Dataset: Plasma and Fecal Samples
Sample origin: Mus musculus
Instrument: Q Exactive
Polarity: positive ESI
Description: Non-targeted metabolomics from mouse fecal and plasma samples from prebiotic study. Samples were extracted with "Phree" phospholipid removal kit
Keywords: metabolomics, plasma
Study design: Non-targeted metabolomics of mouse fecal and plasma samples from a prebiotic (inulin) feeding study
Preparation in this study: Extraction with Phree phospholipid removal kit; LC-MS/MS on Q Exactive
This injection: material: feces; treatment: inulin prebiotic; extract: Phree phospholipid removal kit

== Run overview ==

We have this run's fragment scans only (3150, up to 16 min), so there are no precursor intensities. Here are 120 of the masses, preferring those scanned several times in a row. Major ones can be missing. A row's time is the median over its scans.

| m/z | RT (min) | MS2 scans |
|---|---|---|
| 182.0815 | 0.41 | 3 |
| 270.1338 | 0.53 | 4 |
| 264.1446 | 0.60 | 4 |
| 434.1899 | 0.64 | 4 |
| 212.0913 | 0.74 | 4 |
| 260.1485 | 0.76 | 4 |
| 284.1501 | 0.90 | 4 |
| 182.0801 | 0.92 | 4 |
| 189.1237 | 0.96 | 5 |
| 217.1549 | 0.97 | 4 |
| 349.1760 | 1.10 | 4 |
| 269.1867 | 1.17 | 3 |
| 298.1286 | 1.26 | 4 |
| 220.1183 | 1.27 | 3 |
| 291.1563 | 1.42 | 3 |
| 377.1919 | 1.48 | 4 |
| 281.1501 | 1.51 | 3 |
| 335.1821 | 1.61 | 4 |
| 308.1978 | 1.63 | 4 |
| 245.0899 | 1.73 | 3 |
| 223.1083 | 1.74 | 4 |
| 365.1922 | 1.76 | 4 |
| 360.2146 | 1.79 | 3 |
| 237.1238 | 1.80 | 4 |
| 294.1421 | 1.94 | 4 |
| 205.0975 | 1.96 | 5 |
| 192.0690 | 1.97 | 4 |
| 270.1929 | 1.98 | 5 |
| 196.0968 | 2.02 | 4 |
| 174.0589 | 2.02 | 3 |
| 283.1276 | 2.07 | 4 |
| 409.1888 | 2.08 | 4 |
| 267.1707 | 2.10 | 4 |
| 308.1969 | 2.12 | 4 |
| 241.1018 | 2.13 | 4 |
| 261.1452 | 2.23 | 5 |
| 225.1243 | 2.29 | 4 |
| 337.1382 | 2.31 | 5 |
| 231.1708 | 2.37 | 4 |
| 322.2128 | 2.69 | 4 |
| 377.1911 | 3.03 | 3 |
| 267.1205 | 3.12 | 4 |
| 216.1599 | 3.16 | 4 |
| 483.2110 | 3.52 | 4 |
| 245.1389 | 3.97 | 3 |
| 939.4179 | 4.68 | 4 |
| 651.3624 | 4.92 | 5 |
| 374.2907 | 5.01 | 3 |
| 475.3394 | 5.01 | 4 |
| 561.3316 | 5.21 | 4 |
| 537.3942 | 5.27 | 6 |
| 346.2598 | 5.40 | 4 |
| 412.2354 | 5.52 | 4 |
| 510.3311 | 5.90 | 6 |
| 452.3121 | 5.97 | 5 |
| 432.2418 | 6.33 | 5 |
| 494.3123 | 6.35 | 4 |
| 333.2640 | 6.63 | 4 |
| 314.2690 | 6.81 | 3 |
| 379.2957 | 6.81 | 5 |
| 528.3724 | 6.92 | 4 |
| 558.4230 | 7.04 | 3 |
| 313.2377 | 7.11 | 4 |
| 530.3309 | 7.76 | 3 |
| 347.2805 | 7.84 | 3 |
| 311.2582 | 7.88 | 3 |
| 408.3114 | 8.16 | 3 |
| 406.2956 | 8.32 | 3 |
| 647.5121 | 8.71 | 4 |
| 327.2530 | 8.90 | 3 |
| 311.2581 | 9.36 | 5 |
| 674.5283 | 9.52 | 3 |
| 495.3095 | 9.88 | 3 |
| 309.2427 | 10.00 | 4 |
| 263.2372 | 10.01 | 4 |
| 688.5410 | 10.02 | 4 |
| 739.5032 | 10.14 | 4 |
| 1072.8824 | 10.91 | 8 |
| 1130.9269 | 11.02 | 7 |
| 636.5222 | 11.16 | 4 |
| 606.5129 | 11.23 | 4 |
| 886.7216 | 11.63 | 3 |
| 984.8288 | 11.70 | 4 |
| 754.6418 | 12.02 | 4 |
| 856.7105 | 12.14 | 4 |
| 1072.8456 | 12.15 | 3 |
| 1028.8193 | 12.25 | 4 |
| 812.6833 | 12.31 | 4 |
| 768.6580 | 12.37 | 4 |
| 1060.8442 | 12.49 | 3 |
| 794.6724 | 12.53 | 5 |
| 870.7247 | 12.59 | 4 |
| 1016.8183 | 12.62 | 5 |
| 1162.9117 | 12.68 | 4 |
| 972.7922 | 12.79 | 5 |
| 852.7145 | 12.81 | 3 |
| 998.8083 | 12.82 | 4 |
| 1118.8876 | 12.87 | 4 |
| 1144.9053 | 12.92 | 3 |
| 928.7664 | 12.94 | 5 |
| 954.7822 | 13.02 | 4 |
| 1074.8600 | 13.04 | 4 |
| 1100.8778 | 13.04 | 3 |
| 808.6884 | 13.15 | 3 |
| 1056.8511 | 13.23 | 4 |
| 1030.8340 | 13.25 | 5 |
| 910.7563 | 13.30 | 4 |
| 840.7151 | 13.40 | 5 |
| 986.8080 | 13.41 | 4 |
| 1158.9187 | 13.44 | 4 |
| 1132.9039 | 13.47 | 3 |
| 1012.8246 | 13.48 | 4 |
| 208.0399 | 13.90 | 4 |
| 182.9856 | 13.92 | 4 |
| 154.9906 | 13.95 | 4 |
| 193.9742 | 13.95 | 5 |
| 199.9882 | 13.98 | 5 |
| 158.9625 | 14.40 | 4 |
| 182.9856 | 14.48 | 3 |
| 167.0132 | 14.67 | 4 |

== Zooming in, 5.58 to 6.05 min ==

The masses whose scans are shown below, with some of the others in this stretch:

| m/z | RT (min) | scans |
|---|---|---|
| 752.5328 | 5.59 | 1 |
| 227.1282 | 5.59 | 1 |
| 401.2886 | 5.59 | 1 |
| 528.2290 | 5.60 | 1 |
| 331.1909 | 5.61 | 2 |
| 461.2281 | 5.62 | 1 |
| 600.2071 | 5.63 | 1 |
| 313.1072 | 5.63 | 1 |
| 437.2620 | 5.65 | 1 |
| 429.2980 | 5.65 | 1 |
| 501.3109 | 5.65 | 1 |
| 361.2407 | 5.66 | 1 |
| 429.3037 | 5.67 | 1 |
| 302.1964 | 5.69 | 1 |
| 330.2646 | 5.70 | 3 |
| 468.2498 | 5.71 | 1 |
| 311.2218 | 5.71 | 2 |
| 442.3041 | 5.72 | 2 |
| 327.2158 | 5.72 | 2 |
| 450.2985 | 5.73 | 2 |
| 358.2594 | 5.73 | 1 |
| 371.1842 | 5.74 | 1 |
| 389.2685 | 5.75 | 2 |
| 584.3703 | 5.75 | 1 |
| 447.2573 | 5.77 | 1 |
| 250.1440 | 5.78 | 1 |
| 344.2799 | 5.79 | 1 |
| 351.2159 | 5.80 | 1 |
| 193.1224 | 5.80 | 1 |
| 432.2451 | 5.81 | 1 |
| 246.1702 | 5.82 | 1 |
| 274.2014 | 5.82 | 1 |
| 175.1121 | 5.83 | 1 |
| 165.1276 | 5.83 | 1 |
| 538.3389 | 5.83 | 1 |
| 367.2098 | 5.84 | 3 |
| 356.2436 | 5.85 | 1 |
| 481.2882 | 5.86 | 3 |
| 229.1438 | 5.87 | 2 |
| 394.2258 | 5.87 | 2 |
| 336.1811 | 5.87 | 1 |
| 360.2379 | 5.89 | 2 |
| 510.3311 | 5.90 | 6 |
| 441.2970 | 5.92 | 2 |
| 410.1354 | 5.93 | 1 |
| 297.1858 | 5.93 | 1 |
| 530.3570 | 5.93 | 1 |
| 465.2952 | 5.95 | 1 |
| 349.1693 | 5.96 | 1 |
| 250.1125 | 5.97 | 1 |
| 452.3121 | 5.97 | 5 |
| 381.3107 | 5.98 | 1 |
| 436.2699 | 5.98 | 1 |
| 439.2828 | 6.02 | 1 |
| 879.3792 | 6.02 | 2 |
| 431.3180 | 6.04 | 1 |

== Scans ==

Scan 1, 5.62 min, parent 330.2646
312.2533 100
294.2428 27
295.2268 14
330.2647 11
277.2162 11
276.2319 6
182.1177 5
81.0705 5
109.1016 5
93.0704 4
Ion formula C18H36NO4+; adduct and structure open. (p = 1.00).
Peak assignments: 330.2647 C18H36NO4+ precursor | 312.2533 C18H34NO3+ | 295.2268 C18H31O3+ | 294.2428 C18H32NO2+ | 277.2162 C18H29O2+ | 276.2319 C18H30NO+ | 109.1016 C8H13+ | 93.0704 C7H9+ | 81.0705 C6H9+

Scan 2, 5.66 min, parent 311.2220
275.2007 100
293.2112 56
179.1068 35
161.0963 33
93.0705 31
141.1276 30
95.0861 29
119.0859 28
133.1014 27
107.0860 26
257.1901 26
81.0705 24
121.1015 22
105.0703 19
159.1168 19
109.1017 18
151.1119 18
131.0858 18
Ion formula C18H31O4+; adduct and structure open. (p = 1.00). Likely class: Fatty Acyls.
Peak assignments: 293.2112 C18H29O3+ | 275.2007 C18H27O2+ | 257.1901 C18H25O+ | 179.1068 C11H15O2+ | 161.0963 C11H13O+ | 159.1168 C12H15+ | 151.1119 C10H15O+ | 141.1276 C9H17O+ | 133.1014 C10H13+ | 131.0858 C10H11+ | 121.1015 C9H13+ | 119.0859 C9H11+ | 109.1017 C8H13+ | 107.0860 C8H11+ | 105.0703 C8H9+ | 95.0861 C7H11+ | 93.0705 C7H9+ | 81.0705 C6H9+

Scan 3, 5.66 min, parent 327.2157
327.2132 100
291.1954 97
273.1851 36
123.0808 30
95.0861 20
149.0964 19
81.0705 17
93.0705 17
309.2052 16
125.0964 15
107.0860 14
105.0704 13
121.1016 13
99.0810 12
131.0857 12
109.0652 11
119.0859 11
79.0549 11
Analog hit: FA 18:2;O3 | [M+H-H2O]+ | delta +15.9949 | +O. Ion formula C18H31O5+. Suggests an extra oxygen (hydroxylated or oxidized form). The link is tentative.
Peak assignments: 309.2052 C18H29O4+ | 291.1954 C18H27O3+ | 273.1851 C18H25O2+ | 149.0964 C10H13O+ | 131.0857 C10H11+ | 125.0964 C8H13O+ | 123.0808 C8H11O+ | 121.1016 C9H13+ | 119.0859 C9H11+ | 109.0652 C7H9O+ | 107.0860 C8H11+ | 105.0704 C8H9+ | 99.0810 C6H11O+ | 95.0861 C7H11+ | 93.0705 C7H9+ | 81.0705 C6H9+ | 79.0549 C6H7+

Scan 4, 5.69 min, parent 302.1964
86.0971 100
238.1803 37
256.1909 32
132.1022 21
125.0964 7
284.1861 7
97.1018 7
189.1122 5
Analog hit: 3-hydroxypentanoyl leucine | CCC(O)CC(=O)NC(CC(C)C)C(=O)O | [M+H]+ | delta +70.0419 | +C4H6O. Ion C15H28NO5+, neutral C15H27NO5. The formula is firmer than the structure.
Peak assignments: 284.1861 C15H26NO4+ | 256.1909 C14H26NO3+ | 238.1803 C14H24NO2+ | 132.1022 C6H14NO2+ | 125.0964 C8H13O+ | 86.0971 C5H12N+

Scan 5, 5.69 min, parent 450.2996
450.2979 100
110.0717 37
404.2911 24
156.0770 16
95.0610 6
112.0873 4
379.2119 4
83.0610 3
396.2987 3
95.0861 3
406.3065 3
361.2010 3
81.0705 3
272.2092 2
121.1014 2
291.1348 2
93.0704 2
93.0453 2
Likely formula C24H39N3O5 ([M+H]+, ion C24H40N3O5+). (p = 0.74). Likely class: Carboxylic acids and derivatives.
Peak assignments: 450.2979 C24H40N3O5+ precursor | 406.3065 C23H40N3O3+ | 404.2911 C23H38N3O3+ | 361.2010 C21H29O5+ | 291.1348 C15H19N2O4+ | 156.0770 C6H10N3O2+ | 121.1014 C9H13+ | 112.0873 C5H10N3+ | 110.0717 C5H8N3+ | 95.0861 C7H11+ | 95.0610 C5H7N2+ | 93.0704 C7H9+ | 93.0453 C5H5N2+ | 83.0610 C4H7N2+ | 81.0705 C6H9+

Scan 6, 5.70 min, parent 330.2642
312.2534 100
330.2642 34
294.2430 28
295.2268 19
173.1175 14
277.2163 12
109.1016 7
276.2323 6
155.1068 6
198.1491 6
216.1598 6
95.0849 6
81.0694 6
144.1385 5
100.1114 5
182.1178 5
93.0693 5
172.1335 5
Ion formula C18H36NO4+; adduct and structure open. (p = 1.00).
Peak assignments: 330.2642 C18H36NO4+ precursor | 312.2534 C18H34NO3+ | 295.2268 C18H31O3+ | 294.2430 C18H32NO2+ | 277.2163 C18H29O2+ | 276.2323 C18H30NO+ | 216.1598 C11H22NO3+ | 198.1491 C11H20NO2+ | 173.1175 C9H17O3+ | 172.1335 C9H18NO2+ | 155.1068 C9H15O2+ | 144.1385 C8H18NO+ | 109.1016 C8H13+ | 100.1114 C6H14N+ | 95.0849 C7H11+ | 93.0693 C7H9+ | 81.0694 C6H9+

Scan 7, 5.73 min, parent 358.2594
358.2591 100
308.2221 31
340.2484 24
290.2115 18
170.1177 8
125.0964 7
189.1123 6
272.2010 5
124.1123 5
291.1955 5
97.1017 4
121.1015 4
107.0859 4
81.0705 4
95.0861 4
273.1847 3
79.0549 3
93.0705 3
Likely formula C19H35NO5 ([M+H]+, ion C19H36NO5+). (p = 0.88).
Peak assignments: 358.2591 C19H36NO5+ precursor | 340.2484 C19H34NO4+ | 308.2221 C18H30NO3+ | 291.1955 C18H27O3+ | 290.2115 C18H28NO2+ | 273.1847 C18H25O2+ | 272.2010 C18H26NO+ | 189.1123 C9H17O4+ | 170.1177 C9H16NO2+ | 125.0964 C8H13O+ | 124.1123 C8H14N+ | 121.1015 C9H13+ | 107.0859 C8H11+ | 97.1017 C7H13+ | 95.0861 C7H11+ | 93.0705 C7H9+ | 81.0705 C6H9+ | 79.0549 C6H7+

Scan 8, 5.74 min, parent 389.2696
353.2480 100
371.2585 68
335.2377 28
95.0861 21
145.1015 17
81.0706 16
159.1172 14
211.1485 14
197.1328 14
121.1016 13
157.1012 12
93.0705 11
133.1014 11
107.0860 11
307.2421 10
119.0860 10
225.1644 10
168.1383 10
Ion formula C24H37O4+; adduct and structure open. (p = 0.98). Likely class: Steroids and steroid derivatives. A better scan would help confirm this.
Peak assignments: 371.2585 C24H35O3+ | 353.2480 C24H33O2+ | 335.2377 C24H31O+ | 307.2421 C23H31+ | 225.1644 C17H21+ | 211.1485 C16H19+ | 197.1328 C15H17+ | 159.1172 C12H15+ | 157.1012 C12H13+ | 145.1015 C11H13+ | 133.1014 C10H13+ | 121.1016 C9H13+ | 119.0860 C9H11+ | 107.0860 C8H11+ | 95.0861 C7H11+ | 93.0705 C7H9+ | 81.0706 C6H9+

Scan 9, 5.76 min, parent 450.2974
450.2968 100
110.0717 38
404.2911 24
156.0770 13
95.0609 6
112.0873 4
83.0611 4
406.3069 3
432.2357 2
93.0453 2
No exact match. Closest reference: FA 18:2 amide of histidine ([M+H]+ 418.3064), shifted by +31.9898 (+O2). Ion C24H40N3O5+, neutral C24H39N3O5. Treat the relationship as a lead only.
Peak assignments: 450.2968 C24H40N3O5+ precursor | 404.2911 C23H38N3O3+ | 156.0770 C6H10N3O2+ | 112.0873 C5H10N3+ | 110.0717 C5H8N3+ | 95.0609 C5H7N2+ | 93.0453 C5H5N2+ | 83.0611 C4H7N2+

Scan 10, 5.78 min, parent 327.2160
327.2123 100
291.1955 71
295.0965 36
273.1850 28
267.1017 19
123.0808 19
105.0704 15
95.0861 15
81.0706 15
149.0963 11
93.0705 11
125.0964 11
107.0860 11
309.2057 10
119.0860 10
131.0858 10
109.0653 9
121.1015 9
Precursor loses H2O to 309.2057, 2 H2O to 291.1955, 3 H2O to 273.1850. Fragments with one fitting formula: 131.0858 C10H11+, 125.0964 C8H13O+, 123.0808 C8H11O+, 121.1015 C9H13+, 119.0860 C9H11+, 109.0653 C7H9O+, 107.0860 C8H11+, 105.0704 C8H9+, 95.0861 C7H11+, 93.0705 C7H9+, 81.0706 C6H9+.

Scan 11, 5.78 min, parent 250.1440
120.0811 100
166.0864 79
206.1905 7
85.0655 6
Ion formula C14H20NO3+; adduct and structure open. (p = 1.00). Likely class: Carboxylic acids and derivatives.
Peak assignments: 166.0864 C9H12NO2+ | 120.0811 C8H10N+ | 85.0655 C5H9O+

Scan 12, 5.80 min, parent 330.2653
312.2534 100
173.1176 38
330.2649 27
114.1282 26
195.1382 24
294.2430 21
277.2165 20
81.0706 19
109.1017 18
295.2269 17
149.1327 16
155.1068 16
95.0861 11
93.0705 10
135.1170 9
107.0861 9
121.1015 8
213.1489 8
Ion formula C18H36NO4+; adduct and structure open. (p = 1.00).
Peak assignments: 330.2649 C18H36NO4+ precursor | 312.2534 C18H34NO3+ | 295.2269 C18H31O3+ | 294.2430 C18H32NO2+ | 277.2165 C18H29O2+ | 213.1489 C12H21O3+ | 173.1176 C9H17O3+ | 155.1068 C9H15O2+ | 149.1327 C11H17+ | 135.1170 C10H15+ | 121.1015 C9H13+ | 114.1282 C7H16N+ | 109.1017 C8H13+ | 107.0861 C8H11+ | 95.0861 C7H11+ | 93.0705 C7H9+ | 81.0706 C6H9+

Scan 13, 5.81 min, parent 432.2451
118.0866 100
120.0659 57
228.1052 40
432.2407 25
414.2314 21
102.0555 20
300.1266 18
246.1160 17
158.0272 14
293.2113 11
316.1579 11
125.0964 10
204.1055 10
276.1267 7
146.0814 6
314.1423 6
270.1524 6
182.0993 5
Fragments with one fitting formula: 146.0814 C6H12NO3+, 125.0964 C8H13O+, 120.0659 C4H10NO3+, 118.0866 C5H12NO2+, 102.0555 C4H8NO2+.

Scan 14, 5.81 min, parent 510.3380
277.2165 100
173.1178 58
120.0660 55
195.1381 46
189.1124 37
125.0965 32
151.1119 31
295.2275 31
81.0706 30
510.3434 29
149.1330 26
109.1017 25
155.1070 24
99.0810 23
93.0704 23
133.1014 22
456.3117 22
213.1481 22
Fragments with one fitting formula: 173.1178 C9H17O3+, 155.1070 C9H15O2+, 149.1330 C11H17+, 133.1014 C10H13+, 125.0965 C8H13O+, 120.0660 C4H10NO3+, 109.1017 C8H13+, 99.0810 C6H11O+, 93.0704 C7H9+, 81.0706 C6H9+.

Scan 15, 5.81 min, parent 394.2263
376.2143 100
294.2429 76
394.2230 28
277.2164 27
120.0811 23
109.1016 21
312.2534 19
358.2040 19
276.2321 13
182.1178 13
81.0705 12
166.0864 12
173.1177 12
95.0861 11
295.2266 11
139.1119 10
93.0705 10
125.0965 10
Candidate ion formulas, none certain: C18H36NO6S+, score 0.49; C21H33ClN3O2+, score 0.44. Fragments with one fitting formula: 125.0965 C8H13O+, 120.0811 C8H10N+, 109.1016 C8H13+, 95.0861 C7H11+, 93.0705 C7H9+, 81.0705 C6H9+. Often a marker: 120.0811 (phenylalanine immonium); isomers are possible.

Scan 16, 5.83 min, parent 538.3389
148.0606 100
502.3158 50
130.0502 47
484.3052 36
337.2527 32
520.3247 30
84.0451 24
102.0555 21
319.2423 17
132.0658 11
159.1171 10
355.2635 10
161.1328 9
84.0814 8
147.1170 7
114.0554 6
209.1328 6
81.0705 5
Likely formula C29H47NO8 ([M+H]+, ion C29H48NO8+). (p = 0.95). Likely class: Steroids and steroid derivatives.
Peak assignments: 502.3158 C29H44NO6+ | 484.3052 C29H42NO5+ | 355.2635 C24H35O2+ | 209.1328 C16H17+ | 161.1328 C12H17+ | 159.1171 C12H15+ | 148.0606 C5H10NO4+ | 147.1170 C11H15+ | 132.0658 C5H10NO3+ | 130.0502 C5H8NO3+ | 114.0554 C5H8NO2+ | 102.0555 C4H8NO2+ | 84.0814 C5H10N+ | 84.0451 C4H6NO+ | 81.0705 C6H9+

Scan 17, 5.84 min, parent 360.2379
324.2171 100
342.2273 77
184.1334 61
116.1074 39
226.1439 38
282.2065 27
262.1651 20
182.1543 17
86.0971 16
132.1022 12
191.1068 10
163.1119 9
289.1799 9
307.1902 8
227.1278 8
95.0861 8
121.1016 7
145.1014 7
Tentative composition C18H34NO6+. A better scan would help confirm this. (p = 0.71).
Peak assignments: 342.2273 C18H32NO5+ | 324.2171 C18H30NO4+ | 307.1902 C18H27O4+ | 289.1799 C18H25O3+ | 282.2065 C16H28NO3+ | 262.1651 C12H24NO5+ | 227.1278 C12H19O4+ | 226.1439 C12H20NO3+ | 191.1068 C12H15O2+ | 184.1334 C10H18NO2+ | 182.1543 C11H20NO+ | 163.1119 C11H15O+ | 145.1014 C11H13+ | 132.1022 C6H14NO2+ | 121.1016 C9H13+ | 116.1074 C6H14NO+ | 95.0861 C7H11+ | 86.0971 C5H12N+

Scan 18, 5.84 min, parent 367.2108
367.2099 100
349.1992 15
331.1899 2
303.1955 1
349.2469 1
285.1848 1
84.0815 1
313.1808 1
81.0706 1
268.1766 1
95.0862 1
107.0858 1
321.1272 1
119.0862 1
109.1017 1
Candidate ion formulas, none certain: C19H28N4NaO2+, score 0.13. Precursor loses 2 H2O to 331.1899, CH2O2 + H2O to 303.1955. Fragments with one fitting formula: 107.0858 C8H11+, 95.0862 C7H11+, 84.0815 C5H10N+, 81.0706 C6H9+.

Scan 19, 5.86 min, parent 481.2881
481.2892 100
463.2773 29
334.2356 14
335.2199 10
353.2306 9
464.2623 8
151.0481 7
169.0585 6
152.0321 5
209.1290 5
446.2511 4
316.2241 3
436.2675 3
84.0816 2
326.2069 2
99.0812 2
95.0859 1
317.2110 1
Likely formula C23H42N2O7 ([M+Na]+, ion C23H42N2NaO7+). (p = 0.98). Likely class: Carboxylic acids and derivatives.
Peak assignments: 481.2892 C23H42N2NaO7+ precursor | 464.2623 C23H39NNaO7+ | 463.2773 C23H40N2NaO6+ | 436.2675 C22H39NNaO6+ | 334.2356 C18H33NNaO3+ | 316.2241 C18H31NNaO2+ | 209.1290 C11H17N2O2+ | 169.0585 C5H10N2NaO3+ | 152.0321 C5H7NNaO3+ | 151.0481 C5H8N2NaO2+ | 99.0812 C6H11O+ | 95.0859 C7H11+ | 84.0816 C5H10N+

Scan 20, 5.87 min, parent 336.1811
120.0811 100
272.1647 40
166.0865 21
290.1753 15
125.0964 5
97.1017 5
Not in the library, but it fragments like 3-hydroxynonanoyl phenylalanine (CCCCCCC(O)CC(=O)NC(Cc1ccccc1)C(=O)O) offset by +13.9793 = +O -H2. So [M+H]+ of C18H25NO5. The scaffold is a hypothesis.
Peak assignments: 290.1753 C17H24NO3+ | 272.1647 C17H22NO2+ | 166.0865 C9H12NO2+ | 125.0964 C8H13O+ | 120.0811 C8H10N+ | 97.1017 C7H13+

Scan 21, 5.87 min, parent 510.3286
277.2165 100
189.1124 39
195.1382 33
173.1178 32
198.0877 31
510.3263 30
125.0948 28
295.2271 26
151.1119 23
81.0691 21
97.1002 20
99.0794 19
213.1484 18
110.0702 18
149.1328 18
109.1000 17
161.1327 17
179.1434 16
Likely formula C24H44O10 ([M+NH4]+, ion C24H48NO10+). A better scan would help confirm this. (p = 0.90).
Peak assignments: 510.3263 C24H48NO10+ precursor | 277.2165 C18H29O2+ | 213.1484 C12H21O3+ | 195.1382 C12H19O2+ | 189.1124 C9H17O4+ | 179.1434 C12H19O+ | 173.1178 C9H17O3+ | 161.1327 C12H17+ | 151.1119 C10H15O+ | 149.1328 C11H17+ | 81.0691 C6H9+

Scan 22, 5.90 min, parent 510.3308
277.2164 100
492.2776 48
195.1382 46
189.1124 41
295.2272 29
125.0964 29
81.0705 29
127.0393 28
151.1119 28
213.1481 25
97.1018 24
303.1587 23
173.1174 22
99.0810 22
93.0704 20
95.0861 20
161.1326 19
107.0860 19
Likely formula C24H44O10 ([M+NH4]+, ion C24H48NO10+). (p = 0.86).
Peak assignments: 277.2164 C18H29O2+ | 213.1481 C12H21O3+ | 195.1382 C12H19O2+ | 189.1124 C9H17O4+ | 173.1174 C9H17O3+ | 161.1326 C12H17+ | 151.1119 C10H15O+ | 127.0393 C6H7O3+ | 125.0964 C8H13O+ | 107.0860 C8H11+ | 99.0810 C6H11O+ | 97.1018 C7H13+ | 95.0861 C7H11+ | 93.0704 C7H9+ | 81.0705 C6H9+

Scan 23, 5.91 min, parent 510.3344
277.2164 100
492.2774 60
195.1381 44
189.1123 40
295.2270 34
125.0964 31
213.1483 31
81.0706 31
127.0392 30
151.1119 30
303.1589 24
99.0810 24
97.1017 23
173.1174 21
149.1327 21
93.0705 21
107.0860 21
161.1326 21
Fragments with one fitting formula: 161.1326 C12H17+, 149.1327 C11H17+, 125.0964 C8H13O+, 107.0860 C8H11+, 99.0810 C6H11O+, 97.1017 C7H13+, 93.0705 C7H9+, 81.0706 C6H9+.

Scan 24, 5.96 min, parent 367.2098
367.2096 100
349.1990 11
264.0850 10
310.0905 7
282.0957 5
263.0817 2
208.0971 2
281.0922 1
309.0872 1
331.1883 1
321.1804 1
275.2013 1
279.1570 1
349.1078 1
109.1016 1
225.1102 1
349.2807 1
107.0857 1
Tentative composition C18H32NaO6+.

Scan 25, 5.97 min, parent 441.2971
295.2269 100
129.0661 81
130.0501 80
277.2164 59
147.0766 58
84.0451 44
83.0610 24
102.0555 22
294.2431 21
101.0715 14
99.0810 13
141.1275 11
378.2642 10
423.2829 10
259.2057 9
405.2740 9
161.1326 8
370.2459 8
Fragments with one fitting formula: 161.1326 C12H17+, 147.0766 C5H11N2O3+, 130.0501 C5H8NO3+, 129.0661 C5H9N2O2+, 102.0555 C4H8NO2+, 101.0715 C4H9N2O+, 99.0810 C6H11O+, 84.0451 C4H6NO+, 83.0610 C4H7N2+. Often a marker: 84.0451 (glutamate or glutamine fragment); isomers are possible.

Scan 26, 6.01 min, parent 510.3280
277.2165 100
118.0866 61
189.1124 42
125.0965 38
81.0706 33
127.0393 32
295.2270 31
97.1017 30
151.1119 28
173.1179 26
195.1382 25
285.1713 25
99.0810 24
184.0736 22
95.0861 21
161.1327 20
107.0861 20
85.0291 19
Ion formula C24H48NO10+; adduct and structure open. A better scan would help confirm this. (p = 0.93).
Peak assignments: 277.2165 C18H29O2+ | 195.1382 C12H19O2+ | 189.1124 C9H17O4+ | 173.1179 C9H17O3+ | 161.1327 C12H17+ | 151.1119 C10H15O+ | 127.0393 C6H7O3+ | 125.0965 C8H13O+ | 107.0861 C8H11+ | 99.0810 C6H11O+ | 97.1017 C7H13+ | 95.0861 C7H11+ | 85.0291 C4H5O2+ | 81.0706 C6H9+

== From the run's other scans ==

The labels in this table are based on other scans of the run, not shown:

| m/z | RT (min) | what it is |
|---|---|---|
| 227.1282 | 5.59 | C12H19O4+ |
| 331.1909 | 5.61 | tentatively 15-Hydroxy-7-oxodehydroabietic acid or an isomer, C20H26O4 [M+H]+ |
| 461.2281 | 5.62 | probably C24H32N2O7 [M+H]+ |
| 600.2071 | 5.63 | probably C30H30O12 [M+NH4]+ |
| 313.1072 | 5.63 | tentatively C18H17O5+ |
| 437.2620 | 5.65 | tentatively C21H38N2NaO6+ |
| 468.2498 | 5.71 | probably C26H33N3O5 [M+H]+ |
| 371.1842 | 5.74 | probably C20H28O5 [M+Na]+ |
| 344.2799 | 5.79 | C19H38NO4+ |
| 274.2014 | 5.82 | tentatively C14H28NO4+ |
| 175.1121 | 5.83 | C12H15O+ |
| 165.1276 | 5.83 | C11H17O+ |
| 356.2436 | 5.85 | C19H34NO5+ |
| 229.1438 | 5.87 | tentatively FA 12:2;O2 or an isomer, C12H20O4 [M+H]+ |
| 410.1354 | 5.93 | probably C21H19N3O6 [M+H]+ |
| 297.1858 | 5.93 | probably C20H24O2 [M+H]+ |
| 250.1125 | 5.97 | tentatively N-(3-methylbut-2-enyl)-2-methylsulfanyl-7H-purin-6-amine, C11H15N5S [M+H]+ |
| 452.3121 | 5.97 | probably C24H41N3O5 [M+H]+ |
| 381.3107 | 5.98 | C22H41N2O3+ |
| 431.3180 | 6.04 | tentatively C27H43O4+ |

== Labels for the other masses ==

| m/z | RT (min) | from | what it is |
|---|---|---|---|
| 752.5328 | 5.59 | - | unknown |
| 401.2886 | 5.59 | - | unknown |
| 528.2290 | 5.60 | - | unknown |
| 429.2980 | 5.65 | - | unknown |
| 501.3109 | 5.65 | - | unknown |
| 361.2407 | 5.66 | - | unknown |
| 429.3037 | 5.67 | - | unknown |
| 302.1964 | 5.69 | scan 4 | probably C15H27NO5 [M+H]+ |
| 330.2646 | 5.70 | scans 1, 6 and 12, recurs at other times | C18H36NO4+ (perhaps background, or a peak's tail) |
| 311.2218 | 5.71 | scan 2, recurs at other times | C18H31O4+ (perhaps background, or a peak's tail) |
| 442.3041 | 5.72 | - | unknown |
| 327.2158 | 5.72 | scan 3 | C18H31O5+ |
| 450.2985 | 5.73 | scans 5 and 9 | probably C24H39N3O5 [M+H]+ |
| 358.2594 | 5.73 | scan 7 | probably C19H35NO5 [M+H]+ |
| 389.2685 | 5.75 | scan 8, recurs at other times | probably C24H37O4+ (perhaps background, or a peak's tail) |
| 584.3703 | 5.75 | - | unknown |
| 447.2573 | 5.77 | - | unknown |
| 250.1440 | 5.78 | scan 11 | C14H20NO3+ |
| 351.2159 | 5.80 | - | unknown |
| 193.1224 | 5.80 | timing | probably [M+H-2H2O]+ of the molecule that gives 229.1438 (tentatively FA 12:2;O2 or an isomer) |
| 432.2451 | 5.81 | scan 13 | unknown |
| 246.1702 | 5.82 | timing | probably [M+NH4]+ of the molecule that gives 229.1438 (tentatively FA 12:2;O2 or an isomer) |
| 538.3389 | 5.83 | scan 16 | probably C29H47NO8 [M+H]+ |
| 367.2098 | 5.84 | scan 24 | tentatively C18H32NaO6+ |
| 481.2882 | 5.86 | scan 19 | probably C23H42N2O7 [M+Na]+ |
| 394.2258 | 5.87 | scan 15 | unknown |
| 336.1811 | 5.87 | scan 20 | probably C18H25NO5 [M+H]+ |
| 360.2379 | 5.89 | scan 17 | tentatively C18H34NO6+ |
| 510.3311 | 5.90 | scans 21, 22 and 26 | probably C24H44O10 [M+NH4]+ |
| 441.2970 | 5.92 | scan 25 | unknown |
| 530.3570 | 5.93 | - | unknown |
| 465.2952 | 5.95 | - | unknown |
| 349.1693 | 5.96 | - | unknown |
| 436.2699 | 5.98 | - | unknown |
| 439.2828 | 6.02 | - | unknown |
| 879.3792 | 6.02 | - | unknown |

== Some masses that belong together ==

- At 5.87 min, 3 masses probably come from one molecule, tentatively FA 12:2;O2 or an isomer (C12H20O4): 229.1438 [M+H]+, 246.1702 [M+NH4]+ and 193.1224 [M+H-2H2O]+.